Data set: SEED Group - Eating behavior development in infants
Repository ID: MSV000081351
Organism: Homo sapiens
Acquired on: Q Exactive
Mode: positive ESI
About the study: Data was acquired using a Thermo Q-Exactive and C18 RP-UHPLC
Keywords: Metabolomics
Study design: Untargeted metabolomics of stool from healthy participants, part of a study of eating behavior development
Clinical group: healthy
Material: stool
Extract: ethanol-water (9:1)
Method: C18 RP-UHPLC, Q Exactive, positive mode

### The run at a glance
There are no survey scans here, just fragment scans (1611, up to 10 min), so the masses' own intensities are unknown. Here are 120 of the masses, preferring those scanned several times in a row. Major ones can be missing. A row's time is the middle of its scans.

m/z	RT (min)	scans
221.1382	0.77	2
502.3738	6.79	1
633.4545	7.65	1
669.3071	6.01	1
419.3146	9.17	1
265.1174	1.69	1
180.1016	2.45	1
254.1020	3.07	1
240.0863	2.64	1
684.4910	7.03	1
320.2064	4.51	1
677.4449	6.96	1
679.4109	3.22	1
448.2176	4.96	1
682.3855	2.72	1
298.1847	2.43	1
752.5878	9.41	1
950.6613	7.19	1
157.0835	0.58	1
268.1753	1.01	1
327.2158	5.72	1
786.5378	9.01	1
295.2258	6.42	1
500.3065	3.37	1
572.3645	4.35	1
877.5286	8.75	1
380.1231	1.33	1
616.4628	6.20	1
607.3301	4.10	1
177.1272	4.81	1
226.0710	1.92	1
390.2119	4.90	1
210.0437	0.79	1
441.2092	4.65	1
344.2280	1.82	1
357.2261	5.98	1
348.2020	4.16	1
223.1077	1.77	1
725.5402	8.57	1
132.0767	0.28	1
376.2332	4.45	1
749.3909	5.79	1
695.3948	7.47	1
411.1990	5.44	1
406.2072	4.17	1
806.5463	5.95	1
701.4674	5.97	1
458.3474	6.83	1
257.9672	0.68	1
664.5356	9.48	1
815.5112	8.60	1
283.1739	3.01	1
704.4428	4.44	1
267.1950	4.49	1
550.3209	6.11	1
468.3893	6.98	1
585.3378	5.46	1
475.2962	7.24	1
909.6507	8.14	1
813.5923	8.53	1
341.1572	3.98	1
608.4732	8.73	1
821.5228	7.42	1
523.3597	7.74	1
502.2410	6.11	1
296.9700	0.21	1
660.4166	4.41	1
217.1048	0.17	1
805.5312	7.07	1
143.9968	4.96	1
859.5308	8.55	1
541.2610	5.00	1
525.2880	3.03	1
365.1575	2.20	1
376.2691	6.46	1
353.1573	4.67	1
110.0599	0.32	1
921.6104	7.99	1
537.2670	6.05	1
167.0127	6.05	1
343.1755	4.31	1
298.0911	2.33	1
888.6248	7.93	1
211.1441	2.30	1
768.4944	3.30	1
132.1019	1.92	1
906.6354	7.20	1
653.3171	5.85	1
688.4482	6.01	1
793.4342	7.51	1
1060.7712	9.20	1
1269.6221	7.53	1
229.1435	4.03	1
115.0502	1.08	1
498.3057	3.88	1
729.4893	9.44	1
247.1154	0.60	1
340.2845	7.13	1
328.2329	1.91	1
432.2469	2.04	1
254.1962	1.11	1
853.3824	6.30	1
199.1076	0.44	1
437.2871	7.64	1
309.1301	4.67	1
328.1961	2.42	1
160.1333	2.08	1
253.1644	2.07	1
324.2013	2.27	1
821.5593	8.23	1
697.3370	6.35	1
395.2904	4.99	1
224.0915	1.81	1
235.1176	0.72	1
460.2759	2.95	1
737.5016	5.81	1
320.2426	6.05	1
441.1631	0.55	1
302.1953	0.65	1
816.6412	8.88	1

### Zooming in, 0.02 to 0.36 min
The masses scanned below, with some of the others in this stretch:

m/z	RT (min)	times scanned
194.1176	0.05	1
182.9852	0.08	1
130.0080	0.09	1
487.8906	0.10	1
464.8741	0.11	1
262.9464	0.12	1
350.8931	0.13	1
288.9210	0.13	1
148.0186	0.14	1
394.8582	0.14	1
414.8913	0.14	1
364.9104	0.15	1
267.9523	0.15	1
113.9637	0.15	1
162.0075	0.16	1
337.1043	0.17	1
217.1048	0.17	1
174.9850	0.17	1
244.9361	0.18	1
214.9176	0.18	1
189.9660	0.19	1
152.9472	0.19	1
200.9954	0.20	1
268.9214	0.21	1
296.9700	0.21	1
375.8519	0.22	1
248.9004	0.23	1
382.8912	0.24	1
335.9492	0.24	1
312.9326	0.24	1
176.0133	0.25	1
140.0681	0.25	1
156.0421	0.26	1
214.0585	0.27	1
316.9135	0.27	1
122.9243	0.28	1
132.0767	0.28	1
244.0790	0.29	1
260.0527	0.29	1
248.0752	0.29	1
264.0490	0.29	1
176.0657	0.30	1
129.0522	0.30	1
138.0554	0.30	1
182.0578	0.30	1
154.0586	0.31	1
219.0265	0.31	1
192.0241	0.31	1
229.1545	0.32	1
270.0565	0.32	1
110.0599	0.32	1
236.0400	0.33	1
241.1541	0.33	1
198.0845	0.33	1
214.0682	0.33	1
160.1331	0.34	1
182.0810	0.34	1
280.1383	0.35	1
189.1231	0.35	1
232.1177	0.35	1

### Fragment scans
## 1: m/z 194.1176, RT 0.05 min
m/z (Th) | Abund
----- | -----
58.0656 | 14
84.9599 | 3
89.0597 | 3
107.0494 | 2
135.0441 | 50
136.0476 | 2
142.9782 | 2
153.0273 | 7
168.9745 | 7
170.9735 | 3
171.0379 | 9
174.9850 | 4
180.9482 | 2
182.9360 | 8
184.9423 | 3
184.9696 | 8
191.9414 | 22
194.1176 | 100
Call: The ion is C11H16NO2+.
Ranked candidates for C11H16NO2 [M]+: (4-carboxyphenyl)methyl-trimethylazanium, C[N+](C)(C)Cc1ccc(C(=O)O)cc1 0.28 | other 0.72
Peak assignments: m/z 194.1176 precursor | m/z 135.0441 C8H7O2+ (loss of C3H9N) | m/z 107.0494 C7H7O+ (loss of C4H9NO) | m/z 58.0656 C3H8N+ (loss of C8H8O2)

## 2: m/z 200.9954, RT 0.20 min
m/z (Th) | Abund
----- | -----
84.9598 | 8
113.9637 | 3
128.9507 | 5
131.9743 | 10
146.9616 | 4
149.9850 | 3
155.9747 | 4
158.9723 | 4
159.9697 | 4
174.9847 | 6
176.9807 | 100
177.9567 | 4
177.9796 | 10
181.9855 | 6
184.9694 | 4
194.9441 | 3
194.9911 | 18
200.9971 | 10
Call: Reads as inorganic or metal-containing ion.

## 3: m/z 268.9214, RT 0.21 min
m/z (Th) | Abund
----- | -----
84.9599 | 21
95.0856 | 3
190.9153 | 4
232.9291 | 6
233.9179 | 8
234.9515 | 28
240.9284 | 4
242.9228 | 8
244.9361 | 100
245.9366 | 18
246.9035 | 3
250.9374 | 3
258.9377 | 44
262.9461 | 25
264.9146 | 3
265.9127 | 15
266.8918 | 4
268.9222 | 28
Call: Reads as inorganic or metal-containing ion.

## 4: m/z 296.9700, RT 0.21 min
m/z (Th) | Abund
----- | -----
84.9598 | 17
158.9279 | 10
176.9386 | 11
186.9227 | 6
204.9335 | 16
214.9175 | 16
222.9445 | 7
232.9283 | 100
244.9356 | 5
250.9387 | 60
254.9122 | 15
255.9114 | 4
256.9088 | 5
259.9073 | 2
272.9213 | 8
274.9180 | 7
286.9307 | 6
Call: Reads as inorganic or metal-containing ion.

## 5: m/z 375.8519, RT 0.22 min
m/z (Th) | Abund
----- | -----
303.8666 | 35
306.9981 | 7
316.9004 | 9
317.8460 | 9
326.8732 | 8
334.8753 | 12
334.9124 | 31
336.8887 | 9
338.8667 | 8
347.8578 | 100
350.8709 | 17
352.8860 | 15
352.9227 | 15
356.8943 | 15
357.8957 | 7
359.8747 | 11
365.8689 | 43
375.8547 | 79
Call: Reads as inorganic or metal-containing ion.

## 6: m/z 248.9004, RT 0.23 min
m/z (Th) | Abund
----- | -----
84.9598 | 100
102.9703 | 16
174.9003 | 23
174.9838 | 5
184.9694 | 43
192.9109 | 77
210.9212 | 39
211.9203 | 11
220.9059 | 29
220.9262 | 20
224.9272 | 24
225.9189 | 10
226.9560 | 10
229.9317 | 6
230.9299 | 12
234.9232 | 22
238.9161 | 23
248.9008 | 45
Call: Reads as inorganic or metal-containing ion.

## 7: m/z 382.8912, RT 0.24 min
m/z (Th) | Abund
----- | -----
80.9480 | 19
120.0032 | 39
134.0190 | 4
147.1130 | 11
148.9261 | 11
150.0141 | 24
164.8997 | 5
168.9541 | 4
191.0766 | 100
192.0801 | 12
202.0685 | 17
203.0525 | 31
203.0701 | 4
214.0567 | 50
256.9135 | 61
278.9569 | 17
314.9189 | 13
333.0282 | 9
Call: Reads as inorganic or metal-containing ion. A better scan would help confirm this.

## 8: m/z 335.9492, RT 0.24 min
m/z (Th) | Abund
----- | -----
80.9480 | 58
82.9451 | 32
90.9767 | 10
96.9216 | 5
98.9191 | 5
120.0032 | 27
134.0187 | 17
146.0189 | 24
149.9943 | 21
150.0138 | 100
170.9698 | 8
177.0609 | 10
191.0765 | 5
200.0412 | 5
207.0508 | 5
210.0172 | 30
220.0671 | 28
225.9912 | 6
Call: Reads as inorganic or metal-containing ion. A better scan would help confirm this.

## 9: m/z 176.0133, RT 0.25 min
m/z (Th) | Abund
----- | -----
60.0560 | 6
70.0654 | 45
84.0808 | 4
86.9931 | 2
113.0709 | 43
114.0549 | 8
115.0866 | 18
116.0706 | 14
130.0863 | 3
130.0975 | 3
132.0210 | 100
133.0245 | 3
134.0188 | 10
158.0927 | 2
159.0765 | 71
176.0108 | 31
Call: Reads as calcium adduct ion (CaC6H6N3O+). A better scan would help confirm this.

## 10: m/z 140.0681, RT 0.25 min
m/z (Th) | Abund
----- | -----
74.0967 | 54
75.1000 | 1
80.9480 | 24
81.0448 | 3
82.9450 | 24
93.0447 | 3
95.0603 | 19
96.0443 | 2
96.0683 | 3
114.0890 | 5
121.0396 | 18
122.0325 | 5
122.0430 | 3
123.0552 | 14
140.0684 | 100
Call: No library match. No formula scored well. By mass alone: 95.0603 C5H7N2+.

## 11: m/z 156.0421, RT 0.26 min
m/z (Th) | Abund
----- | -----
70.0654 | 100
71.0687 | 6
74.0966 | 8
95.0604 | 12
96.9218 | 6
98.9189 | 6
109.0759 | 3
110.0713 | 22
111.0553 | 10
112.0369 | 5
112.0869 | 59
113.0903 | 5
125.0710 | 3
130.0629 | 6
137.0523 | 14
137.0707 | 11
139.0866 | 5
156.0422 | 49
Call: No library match. No formula scored well.

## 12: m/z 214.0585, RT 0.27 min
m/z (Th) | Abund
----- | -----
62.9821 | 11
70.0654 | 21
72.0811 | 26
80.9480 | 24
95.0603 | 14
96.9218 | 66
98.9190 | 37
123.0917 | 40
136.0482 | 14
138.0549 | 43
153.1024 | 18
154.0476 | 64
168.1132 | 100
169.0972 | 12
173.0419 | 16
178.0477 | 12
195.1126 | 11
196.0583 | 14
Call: Ion formula probably C6H13KN3O3+. This ion alone may not settle the call.

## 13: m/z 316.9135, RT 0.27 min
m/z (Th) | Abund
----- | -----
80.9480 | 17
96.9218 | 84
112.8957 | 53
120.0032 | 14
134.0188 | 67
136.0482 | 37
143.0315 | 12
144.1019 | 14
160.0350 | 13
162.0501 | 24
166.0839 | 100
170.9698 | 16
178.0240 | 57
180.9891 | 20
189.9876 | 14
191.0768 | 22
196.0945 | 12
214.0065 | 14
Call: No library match. No formula scored well.

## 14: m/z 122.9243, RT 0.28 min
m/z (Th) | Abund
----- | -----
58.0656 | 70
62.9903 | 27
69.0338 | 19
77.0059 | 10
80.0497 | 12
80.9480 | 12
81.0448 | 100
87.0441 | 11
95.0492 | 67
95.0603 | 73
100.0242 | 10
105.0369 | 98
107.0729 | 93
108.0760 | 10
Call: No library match. No formula scored well.

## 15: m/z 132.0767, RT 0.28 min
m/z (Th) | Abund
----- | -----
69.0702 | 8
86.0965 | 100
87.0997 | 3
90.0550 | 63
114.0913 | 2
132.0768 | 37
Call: The ion is C4H10N3O2+. Much of the strong signal is not assigned to this ion.

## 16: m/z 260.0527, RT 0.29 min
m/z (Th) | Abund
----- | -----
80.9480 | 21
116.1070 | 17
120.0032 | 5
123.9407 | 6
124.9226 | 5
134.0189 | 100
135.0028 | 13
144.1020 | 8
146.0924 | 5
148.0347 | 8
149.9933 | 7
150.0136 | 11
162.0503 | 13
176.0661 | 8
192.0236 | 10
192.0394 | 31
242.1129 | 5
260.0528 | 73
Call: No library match. No formula scored well.

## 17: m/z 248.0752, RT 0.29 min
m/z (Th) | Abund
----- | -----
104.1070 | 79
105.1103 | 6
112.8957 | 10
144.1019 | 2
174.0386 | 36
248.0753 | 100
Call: Ion formula probably C8H11N5NaO3+. A better scan would help confirm this.

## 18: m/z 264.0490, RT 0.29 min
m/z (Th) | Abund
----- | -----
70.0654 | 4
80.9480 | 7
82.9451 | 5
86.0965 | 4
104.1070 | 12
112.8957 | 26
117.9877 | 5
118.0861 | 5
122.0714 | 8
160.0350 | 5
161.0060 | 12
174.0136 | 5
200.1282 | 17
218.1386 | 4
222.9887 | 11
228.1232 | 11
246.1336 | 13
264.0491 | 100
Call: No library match. No formula scored well. By mass alone: 70.0654 C4H8N+.

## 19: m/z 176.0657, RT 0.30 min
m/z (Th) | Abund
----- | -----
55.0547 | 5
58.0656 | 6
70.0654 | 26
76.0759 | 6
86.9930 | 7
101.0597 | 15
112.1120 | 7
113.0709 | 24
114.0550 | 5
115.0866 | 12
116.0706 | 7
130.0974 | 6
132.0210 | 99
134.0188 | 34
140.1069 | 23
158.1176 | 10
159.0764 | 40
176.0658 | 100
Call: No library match. No formula scored well. Neutral losses: C3H6 to 134.0188. By mass alone: 113.0709 C5H9N2O+, 76.0759 C3H10NO+.

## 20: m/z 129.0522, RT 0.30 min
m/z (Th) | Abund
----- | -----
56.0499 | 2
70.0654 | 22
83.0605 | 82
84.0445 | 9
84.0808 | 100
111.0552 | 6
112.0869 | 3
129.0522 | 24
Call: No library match. No formula scored well. By mass alone: 84.0445 C4H6NO+, 83.0605 C4H7N2+.

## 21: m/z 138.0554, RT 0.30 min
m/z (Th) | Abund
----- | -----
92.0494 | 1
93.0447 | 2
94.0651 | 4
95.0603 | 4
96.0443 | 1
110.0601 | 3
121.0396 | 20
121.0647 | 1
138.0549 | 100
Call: Ion formula probably C7H8NO2+.

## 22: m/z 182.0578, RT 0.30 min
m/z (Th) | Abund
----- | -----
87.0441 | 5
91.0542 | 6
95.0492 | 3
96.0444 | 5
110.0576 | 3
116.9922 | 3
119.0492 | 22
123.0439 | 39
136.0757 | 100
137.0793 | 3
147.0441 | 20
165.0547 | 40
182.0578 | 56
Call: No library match. No formula scored well. By mass alone: 123.0439 C7H7O2+, 91.0542 C7H7+.

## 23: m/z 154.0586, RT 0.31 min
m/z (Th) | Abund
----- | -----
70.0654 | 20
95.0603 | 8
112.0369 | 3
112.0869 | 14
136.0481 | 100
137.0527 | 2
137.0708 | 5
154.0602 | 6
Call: Likely formula C4H9N3O2 ([M+Na]+, ion C4H9N3NaO2+). Likely class: Carboxylic acids and derivatives.
Ranked candidates for C4H9N3O2 [M+Na]+: Creatine, CN(CC(=O)O)C(=N)N 0.21 | 2-carbamimidamidopropanoic acid, CC(NC(=N)N)C(=O)O 0.11 | other 0.68
Peak assignments: m/z 154.0602 precursor | m/z 136.0481 C4H7N3NaO+ (loss of H2O) | m/z 70.0654 C4H8N+ (loss of HN2NaO2)

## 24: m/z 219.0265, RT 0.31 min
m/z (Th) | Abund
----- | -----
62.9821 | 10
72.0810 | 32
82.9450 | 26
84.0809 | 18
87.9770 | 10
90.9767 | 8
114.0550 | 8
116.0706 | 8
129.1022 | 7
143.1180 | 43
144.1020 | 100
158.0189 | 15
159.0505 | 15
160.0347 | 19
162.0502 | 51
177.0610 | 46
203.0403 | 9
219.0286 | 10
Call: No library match. No formula scored well. By mass alone: 114.0550 C5H8NO2+.

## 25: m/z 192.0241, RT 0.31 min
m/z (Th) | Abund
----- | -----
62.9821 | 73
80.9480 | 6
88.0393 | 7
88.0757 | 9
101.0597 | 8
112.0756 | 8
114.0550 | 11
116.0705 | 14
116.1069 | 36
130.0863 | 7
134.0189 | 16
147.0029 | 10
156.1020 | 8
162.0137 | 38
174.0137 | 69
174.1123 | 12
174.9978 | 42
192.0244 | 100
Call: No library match. No formula scored well. Neutral losses: NH3 to 174.9978, H2O to 174.0137, CH2O to 162.0137, C5H7NO3 to 62.9821.

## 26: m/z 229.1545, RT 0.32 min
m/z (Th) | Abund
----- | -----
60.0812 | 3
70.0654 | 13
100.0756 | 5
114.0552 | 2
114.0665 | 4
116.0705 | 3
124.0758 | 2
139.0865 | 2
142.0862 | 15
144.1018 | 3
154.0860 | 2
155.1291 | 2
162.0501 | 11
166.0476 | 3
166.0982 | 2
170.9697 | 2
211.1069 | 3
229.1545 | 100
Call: Ion formula probably C11H21N2O3+.
Peak assignments: m/z 229.1545 precursor | m/z 166.0982 C10H14O2+• | m/z 154.0860 C8H12NO2+ (loss of C3H9NO) | m/z 144.1018 C7H14NO2+ (loss of C4H7NO) | m/z 142.0862 C7H12NO2+ (loss of C4H9NO) | m/z 139.0865 C7H11N2O+ (loss of C4H10O2) | m/z 124.0758 C7H10NO+ (loss of C4H11NO2) | m/z 116.0705 C5H10NO2+ (loss of C6H11NO) | m/z 114.0552 C5H8NO2+ (loss of C6H13NO) | m/z 100.0756 C5H10NO+ (loss of C6H11NO2) | m/z 70.0654 C4H8N+ (loss of C7H13NO3) | m/z 60.0812 C3H10N+ (loss of C8H11NO3)

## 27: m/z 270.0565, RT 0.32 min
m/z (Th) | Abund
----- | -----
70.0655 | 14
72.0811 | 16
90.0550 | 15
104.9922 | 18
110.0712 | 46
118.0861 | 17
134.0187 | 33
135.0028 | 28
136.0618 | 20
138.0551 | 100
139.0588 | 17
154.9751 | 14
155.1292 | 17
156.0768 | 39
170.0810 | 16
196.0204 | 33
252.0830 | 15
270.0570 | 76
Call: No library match. No formula scored well. By mass alone: 118.0861 C5H12NO2+, 90.0550 C3H8NO2+, 72.0811 C4H10N+, 70.0655 C4H8N+.

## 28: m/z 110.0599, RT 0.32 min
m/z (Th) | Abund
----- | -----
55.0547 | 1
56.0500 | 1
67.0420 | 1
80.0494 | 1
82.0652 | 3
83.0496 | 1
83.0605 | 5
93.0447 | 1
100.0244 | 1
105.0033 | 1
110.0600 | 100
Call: Ion formula probably C6H8NO+.

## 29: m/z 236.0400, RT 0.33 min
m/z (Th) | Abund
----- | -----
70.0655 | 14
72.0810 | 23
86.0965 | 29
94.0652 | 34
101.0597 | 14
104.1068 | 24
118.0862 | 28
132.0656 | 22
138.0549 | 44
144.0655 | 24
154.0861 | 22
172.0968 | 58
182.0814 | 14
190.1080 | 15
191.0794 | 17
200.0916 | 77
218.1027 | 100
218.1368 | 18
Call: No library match. No formula scored well. By mass alone: 132.0656 C5H10NO3+.

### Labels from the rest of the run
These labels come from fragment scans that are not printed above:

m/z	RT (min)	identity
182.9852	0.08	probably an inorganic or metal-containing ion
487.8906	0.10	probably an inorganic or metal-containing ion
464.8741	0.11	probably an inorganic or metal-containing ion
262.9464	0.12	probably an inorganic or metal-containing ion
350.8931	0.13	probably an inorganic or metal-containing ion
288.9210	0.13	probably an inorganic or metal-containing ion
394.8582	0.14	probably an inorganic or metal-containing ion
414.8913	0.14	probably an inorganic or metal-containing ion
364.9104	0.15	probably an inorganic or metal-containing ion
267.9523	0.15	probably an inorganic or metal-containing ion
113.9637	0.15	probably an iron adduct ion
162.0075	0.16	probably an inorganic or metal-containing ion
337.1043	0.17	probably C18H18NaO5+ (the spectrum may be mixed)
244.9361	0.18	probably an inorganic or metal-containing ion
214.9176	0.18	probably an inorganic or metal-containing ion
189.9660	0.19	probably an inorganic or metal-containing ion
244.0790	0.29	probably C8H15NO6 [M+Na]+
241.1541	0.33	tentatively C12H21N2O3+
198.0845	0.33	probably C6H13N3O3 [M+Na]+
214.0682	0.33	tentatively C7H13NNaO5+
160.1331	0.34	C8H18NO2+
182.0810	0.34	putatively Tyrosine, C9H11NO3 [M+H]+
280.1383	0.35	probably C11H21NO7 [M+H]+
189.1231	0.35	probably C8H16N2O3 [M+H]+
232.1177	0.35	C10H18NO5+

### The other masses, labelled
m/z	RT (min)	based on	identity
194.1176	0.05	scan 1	C11H16NO2+
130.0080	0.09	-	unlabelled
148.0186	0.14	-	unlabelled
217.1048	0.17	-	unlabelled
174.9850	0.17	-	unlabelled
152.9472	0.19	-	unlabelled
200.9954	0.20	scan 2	probably an inorganic or metal-containing ion
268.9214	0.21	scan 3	probably an inorganic or metal-containing ion
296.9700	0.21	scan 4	probably an inorganic or metal-containing ion
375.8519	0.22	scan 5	probably an inorganic or metal-containing ion
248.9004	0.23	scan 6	probably an inorganic or metal-containing ion
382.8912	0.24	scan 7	probably an inorganic or metal-containing ion
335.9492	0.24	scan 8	probably an inorganic or metal-containing ion
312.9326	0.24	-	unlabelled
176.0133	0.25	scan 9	probably a calcium adduct ion
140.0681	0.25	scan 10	unlabelled
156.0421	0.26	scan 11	unlabelled
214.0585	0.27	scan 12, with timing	probably [M+K]+ of the molecule that gives 198.0845 (C6H13N3O3)
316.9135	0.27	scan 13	unlabelled
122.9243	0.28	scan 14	unlabelled
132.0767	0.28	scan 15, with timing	probably [M+H]+ of the molecule that gives 154.0586 (C4H9N3O2)
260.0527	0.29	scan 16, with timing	probably [M+K]+ of the molecule that gives 244.0790 (C8H15NO6)
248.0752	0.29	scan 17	tentatively C8H11N5NaO3+
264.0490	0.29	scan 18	unlabelled
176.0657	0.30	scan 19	unlabelled
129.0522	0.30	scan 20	unlabelled
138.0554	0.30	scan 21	tentatively C7H8NO2+
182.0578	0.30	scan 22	unlabelled
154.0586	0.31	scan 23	probably C4H9N3O2 [M+Na]+
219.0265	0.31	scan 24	unlabelled
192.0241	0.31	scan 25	unlabelled
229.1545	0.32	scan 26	tentatively C11H21N2O3+
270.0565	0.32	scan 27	unlabelled
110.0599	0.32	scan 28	tentatively C6H8NO+
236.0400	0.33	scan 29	unlabelled

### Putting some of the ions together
- At 0.29 min, 2 masses probably come from one molecule, C8H15NO6: 244.0790 [M+Na]+ and 260.0527 [M+K]+.
- At 0.31 min, 2 masses probably come from one molecule, C4H9N3O2: 154.0586 [M+Na]+ and 132.0767 [M+H]+.
- At 0.33 min, 2 masses probably come from one molecule, C6H13N3O3: 198.0845 [M+Na]+ and 214.0585 [M+K]+.